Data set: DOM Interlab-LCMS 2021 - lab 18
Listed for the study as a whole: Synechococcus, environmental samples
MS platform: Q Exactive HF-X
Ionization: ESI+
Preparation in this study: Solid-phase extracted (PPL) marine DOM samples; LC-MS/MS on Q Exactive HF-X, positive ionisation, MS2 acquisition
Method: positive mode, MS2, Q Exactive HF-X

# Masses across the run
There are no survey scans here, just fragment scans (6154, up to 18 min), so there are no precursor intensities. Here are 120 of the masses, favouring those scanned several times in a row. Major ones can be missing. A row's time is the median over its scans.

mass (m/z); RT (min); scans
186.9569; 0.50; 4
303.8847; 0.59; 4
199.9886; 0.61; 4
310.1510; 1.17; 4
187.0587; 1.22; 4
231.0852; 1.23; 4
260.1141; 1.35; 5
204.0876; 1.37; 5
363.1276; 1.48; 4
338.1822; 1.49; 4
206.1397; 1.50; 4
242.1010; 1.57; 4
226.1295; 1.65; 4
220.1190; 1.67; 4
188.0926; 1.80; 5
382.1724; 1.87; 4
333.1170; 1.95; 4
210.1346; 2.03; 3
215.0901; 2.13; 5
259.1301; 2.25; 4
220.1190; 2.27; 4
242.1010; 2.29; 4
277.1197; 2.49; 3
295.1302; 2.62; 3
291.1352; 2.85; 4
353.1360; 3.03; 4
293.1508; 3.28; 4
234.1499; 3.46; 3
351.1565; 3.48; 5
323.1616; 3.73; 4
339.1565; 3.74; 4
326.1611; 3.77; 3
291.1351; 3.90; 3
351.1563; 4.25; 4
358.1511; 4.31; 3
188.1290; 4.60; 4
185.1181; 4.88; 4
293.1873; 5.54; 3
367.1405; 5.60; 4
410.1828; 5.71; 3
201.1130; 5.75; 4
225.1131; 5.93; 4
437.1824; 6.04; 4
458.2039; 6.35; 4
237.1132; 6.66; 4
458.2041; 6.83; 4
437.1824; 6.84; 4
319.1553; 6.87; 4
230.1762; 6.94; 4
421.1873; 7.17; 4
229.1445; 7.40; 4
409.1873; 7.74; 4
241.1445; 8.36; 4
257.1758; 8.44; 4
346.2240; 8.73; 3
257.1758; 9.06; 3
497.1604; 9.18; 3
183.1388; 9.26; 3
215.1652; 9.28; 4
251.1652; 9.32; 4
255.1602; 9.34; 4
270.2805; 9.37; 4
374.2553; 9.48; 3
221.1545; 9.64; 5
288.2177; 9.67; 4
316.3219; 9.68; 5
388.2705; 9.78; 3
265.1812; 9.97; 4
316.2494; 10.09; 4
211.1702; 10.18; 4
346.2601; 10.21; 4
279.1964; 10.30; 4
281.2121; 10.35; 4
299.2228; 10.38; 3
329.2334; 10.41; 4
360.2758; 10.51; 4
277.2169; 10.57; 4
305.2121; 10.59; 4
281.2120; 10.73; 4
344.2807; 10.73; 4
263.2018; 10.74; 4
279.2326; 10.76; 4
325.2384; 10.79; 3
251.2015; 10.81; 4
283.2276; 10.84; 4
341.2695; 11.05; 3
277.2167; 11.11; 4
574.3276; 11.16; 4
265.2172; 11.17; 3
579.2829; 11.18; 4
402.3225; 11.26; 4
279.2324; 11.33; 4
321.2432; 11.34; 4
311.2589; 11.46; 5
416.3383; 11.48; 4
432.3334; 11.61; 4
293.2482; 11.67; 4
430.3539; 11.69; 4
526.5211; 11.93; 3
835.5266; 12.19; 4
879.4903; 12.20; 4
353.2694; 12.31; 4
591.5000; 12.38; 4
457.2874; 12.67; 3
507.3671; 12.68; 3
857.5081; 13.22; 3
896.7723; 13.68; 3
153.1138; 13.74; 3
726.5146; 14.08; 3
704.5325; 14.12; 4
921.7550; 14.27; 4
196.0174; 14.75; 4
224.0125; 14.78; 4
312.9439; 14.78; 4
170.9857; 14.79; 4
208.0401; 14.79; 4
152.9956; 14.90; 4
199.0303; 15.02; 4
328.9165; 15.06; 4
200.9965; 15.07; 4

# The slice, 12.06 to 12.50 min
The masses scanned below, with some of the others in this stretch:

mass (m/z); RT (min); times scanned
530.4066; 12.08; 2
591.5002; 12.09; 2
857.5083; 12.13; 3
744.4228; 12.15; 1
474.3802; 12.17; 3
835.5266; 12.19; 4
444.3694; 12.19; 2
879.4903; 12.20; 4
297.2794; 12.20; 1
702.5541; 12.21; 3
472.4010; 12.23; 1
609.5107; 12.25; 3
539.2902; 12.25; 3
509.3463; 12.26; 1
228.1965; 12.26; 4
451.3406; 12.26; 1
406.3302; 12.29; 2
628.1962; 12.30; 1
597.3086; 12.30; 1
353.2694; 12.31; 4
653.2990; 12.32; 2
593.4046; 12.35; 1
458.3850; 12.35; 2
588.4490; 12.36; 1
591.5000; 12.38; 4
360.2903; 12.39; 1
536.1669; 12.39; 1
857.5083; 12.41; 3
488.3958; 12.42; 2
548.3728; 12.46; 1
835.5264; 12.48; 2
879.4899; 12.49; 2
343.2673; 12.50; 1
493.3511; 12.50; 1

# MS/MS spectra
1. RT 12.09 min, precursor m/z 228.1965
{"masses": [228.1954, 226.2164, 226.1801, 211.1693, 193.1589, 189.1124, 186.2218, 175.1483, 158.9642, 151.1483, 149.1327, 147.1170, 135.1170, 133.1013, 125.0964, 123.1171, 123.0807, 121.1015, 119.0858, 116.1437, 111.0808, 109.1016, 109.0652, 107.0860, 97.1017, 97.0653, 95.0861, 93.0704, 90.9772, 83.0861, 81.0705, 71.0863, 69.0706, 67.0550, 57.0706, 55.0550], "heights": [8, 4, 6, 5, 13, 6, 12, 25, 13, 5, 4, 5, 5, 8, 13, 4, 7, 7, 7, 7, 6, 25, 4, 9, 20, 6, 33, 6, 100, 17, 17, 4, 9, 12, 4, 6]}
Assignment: Neutral losses: H2O + NH3 to 193.1589. Ion formula C13H26NO2+; adduct and structure open. (p = 0.99)

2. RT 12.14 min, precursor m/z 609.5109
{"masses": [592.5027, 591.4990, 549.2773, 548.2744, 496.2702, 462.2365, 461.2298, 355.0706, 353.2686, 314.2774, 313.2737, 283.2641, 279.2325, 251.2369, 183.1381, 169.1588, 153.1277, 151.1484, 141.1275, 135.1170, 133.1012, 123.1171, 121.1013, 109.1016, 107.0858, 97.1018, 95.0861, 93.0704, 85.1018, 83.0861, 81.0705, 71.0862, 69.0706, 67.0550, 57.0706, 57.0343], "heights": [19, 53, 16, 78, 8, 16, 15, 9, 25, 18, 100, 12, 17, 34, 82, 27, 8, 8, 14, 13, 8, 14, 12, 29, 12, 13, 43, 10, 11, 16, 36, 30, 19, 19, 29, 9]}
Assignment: Neutral losses: H2O to 591.4990. Fragments: 591.4990 C37H67O5+, 313.2737 C19H37O3+, 251.2369 C17H31O+, 183.1381 C11H19O2+, 95.0861 C7H11+, 81.0705 C6H9+. Ion C37H69O6+, likely [M+H]+ of C37H68O6; structure open. (p = 0.92) Class: Glycerolipids.

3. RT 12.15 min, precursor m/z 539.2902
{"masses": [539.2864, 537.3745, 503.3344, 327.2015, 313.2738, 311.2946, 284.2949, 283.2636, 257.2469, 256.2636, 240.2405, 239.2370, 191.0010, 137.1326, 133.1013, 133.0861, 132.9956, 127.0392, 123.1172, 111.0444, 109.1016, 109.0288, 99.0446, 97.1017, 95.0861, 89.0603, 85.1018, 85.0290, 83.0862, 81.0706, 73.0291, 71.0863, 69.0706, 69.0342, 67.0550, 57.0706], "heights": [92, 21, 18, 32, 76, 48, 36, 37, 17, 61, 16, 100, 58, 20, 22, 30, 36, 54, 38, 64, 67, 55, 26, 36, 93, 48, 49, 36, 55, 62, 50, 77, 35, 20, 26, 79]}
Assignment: Small ions: 111.0444 C6H7O2+, 109.1016 C8H13+, 95.0861 C7H11+, 71.0863 C5H11+, 57.0706 C4H9+.

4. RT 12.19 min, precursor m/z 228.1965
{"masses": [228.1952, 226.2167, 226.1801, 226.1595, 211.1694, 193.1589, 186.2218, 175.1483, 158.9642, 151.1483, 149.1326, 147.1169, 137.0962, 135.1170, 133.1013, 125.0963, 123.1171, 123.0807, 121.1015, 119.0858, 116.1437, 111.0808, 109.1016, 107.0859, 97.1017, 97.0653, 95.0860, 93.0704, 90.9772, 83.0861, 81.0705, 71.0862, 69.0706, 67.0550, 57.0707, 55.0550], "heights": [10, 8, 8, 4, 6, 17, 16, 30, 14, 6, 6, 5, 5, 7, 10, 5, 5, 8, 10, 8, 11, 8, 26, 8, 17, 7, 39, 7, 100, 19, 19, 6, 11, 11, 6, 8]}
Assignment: Neutral losses: H2O + NH3 to 193.1589. Ion formula C13H26NO2+; adduct and structure open. (p = 0.99)

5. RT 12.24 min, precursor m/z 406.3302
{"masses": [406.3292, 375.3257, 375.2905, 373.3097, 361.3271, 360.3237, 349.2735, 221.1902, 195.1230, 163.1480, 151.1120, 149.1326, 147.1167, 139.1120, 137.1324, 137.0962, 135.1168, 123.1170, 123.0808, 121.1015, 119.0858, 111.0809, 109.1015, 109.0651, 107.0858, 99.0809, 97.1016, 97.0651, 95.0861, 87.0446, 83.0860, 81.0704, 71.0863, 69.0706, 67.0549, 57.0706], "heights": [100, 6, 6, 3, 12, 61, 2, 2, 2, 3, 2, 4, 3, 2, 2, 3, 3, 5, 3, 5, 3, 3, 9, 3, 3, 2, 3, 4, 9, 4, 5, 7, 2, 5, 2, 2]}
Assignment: Neutral losses: CH2O2 to 360.3237. Best ion formula, uncertain: C23H45NNaO3+. This ion alone may not settle the call. (p = 0.70)

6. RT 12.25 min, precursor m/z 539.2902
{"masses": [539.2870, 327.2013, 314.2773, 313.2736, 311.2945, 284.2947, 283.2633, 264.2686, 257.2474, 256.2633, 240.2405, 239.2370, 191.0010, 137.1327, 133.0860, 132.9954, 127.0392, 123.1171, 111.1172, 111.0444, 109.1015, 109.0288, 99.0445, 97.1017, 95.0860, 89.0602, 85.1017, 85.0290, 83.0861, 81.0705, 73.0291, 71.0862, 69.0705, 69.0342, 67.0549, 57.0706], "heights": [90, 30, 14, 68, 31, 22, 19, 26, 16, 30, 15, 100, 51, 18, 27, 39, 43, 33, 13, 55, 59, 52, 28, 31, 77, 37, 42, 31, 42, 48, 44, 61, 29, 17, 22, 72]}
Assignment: Best ion formula, uncertain: C25H47O10S+. (p = 0.51)

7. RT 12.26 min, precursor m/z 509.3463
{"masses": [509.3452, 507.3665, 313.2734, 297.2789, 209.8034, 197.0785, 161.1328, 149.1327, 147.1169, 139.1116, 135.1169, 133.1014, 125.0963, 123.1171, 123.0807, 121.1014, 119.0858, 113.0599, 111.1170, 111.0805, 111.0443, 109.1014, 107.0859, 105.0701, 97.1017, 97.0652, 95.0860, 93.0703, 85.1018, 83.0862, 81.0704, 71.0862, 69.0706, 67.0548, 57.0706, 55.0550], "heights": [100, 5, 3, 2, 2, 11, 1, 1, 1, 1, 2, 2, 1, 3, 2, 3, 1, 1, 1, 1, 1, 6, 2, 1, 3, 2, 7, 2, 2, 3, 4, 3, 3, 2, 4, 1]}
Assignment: Assigned product ions: 197.0785 C8H14NaO4+, 109.1014 C8H13+, 95.0860 C7H11+, 81.0704 C6H9+. Best ion formula, uncertain: C27H50NaO7+.

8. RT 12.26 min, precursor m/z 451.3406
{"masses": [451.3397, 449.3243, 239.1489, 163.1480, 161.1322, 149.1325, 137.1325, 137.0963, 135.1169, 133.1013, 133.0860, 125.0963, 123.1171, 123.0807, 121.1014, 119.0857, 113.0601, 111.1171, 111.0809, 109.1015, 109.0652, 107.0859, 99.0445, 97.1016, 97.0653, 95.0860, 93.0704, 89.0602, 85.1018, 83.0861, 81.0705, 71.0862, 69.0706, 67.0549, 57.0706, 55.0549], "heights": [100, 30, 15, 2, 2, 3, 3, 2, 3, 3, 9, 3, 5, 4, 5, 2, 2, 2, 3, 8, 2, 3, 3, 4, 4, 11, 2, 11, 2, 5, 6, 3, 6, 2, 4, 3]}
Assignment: Small ions: 109.1015 C8H13+, 95.0860 C7H11+, 89.0602 C4H9O2+, 81.0705 C6H9+, 69.0706 C5H9+. Possible markers: 89.0602 (polyethylene glycol unit). Ranked ion formulas (unconfirmed): C22H47N2O7+ 0.12.

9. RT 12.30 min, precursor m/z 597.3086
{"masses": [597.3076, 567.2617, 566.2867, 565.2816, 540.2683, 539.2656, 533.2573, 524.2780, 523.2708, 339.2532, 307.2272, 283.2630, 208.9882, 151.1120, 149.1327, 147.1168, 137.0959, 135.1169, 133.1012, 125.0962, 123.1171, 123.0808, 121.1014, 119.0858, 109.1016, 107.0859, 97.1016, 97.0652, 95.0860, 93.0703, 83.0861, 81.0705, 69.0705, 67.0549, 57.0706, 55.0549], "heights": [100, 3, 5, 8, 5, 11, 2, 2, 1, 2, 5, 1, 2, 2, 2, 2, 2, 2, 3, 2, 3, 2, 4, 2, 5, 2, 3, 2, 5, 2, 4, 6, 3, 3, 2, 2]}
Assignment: Neutral losses: CH4O to 565.2816. Assigned product ions: 565.2816 C34H37N4O4+, 539.2656 C32H35N4O4+, 95.0860 C7H11+, 81.0705 C6H9+. Best ion formula, uncertain: C35H41N4O5+. (p = 0.52)

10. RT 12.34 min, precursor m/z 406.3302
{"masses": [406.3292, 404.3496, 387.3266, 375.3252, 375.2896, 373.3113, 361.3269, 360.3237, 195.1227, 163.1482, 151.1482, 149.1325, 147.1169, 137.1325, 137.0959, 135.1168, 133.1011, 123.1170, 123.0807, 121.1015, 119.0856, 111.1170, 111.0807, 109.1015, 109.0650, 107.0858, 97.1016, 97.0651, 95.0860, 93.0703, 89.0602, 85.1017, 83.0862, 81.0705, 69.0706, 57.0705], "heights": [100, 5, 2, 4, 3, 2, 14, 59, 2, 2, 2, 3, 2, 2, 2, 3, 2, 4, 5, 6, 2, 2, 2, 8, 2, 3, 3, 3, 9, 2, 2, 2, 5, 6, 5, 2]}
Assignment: Neutral losses: CH2O2 to 360.3237. Ion C23H45NNaO3+, likely [M+Na]+ of C23H45NO3; structure open. This ion alone may not settle the call. (p = 0.76)

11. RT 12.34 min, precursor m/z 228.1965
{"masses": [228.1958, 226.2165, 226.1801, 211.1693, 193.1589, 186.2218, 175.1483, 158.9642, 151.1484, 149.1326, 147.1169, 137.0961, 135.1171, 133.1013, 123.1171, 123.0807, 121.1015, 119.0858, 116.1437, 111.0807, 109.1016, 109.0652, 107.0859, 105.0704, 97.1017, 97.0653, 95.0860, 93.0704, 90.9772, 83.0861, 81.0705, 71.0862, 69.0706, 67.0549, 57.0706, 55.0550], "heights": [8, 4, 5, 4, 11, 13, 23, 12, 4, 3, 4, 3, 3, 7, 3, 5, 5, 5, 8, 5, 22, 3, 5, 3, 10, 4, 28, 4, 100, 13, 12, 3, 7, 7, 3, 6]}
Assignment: Neutral losses: H2O + NH3 to 193.1589. Ion formula C13H26NO2+; adduct and structure open.

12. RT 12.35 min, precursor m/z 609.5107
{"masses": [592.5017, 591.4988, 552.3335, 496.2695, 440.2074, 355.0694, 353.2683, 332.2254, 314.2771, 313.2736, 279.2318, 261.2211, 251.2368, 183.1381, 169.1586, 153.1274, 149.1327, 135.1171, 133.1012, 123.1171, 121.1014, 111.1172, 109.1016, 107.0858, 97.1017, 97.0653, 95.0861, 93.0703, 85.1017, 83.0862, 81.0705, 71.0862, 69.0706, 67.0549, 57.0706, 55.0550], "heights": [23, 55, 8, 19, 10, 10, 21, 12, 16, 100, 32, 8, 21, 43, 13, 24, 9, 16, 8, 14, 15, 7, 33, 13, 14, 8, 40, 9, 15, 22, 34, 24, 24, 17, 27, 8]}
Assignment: Neutral losses: H2O to 591.4988. Ion C37H69O6+, likely [M+H]+ of C37H68O6; structure open. (p = 0.93) Class: Glycerolipids.

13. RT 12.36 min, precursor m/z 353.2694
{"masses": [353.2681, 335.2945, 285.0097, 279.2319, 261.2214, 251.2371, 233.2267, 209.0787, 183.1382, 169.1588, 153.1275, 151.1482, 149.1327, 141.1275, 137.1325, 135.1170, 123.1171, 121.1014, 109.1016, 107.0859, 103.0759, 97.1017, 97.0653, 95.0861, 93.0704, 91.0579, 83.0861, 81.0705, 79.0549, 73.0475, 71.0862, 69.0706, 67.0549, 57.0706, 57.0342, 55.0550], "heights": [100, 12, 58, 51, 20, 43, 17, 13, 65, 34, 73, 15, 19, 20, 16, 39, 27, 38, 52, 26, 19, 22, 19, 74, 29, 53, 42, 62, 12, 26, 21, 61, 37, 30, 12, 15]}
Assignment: A weak lead: MG 18:2;O, C21H38O5, [M+H-H2O]+. (p = 0.51)

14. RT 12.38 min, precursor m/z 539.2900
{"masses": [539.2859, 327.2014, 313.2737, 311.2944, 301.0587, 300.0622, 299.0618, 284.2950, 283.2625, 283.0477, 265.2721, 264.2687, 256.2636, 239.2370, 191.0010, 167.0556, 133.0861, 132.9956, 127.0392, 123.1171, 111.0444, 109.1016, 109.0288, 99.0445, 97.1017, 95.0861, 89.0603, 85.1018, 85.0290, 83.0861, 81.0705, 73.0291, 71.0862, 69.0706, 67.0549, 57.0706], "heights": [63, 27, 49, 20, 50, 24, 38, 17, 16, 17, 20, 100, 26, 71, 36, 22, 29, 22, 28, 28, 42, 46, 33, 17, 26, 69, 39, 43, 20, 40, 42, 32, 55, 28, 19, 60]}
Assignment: Small ions: 109.1016 C8H13+, 95.0861 C7H11+, 85.1018 C6H13+, 71.0862 C5H11+, 57.0706 C4H9+.

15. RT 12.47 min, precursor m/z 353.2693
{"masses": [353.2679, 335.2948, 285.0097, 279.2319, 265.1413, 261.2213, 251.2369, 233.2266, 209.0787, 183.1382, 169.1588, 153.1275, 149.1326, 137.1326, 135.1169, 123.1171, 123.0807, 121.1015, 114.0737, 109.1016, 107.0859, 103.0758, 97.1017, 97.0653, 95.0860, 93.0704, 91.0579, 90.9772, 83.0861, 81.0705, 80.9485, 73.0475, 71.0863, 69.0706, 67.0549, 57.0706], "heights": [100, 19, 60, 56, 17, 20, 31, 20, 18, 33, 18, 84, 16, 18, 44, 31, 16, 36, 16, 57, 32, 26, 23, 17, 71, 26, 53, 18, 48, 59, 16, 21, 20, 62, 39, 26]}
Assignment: A weak lead: MG 18:2;O, C21H38O5, [M+H-H2O]+. (p = 0.51)

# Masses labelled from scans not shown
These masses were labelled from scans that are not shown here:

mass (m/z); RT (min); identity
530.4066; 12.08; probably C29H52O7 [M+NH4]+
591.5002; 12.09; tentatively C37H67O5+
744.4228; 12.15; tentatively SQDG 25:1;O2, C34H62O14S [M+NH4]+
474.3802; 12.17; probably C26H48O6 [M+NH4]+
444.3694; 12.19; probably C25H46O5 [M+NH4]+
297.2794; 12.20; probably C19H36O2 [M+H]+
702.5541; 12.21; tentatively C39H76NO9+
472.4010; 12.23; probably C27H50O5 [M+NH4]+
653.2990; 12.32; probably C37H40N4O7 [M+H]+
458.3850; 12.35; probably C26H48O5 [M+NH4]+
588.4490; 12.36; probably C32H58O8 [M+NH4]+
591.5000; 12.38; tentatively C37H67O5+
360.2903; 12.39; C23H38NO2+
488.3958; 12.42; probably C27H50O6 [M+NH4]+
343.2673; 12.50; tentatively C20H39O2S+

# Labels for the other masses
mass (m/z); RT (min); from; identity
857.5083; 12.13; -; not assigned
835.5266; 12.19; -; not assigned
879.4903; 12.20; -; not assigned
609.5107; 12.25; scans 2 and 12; probably C37H68O6 [M+H]+
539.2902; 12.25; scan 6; tentatively C25H47O10S+
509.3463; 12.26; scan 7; tentatively C27H50NaO7+
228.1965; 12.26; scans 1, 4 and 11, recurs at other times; C13H26NO2+ (perhaps background, or a peak's tail)
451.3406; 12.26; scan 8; not assigned
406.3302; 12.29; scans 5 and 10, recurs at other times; probably C23H45NO3 [M+Na]+ (perhaps background, or a peak's tail)
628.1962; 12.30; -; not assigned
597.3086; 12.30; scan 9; tentatively C35H41N4O5+
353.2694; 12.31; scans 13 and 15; tentatively MG 18:2;O, C21H38O5 [M+H-H2O]+
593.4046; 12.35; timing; probably [M+Na]+ of the molecule that gives 588.4490 (C32H58O8)
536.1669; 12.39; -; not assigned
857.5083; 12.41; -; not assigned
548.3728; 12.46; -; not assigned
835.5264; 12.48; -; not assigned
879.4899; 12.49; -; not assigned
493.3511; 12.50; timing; probably [M+Na]+ of the molecule that gives 488.3958 (C27H50O6)

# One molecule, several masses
- At 12.36 min, 2 masses probably come from one molecule, C32H58O8: 588.4490 [M+NH4]+ and 593.4046 [M+Na]+.
- At 12.42 min, 2 masses probably come from one molecule, C27H50O6: 488.3958 [M+NH4]+ and 493.3511 [M+Na]+.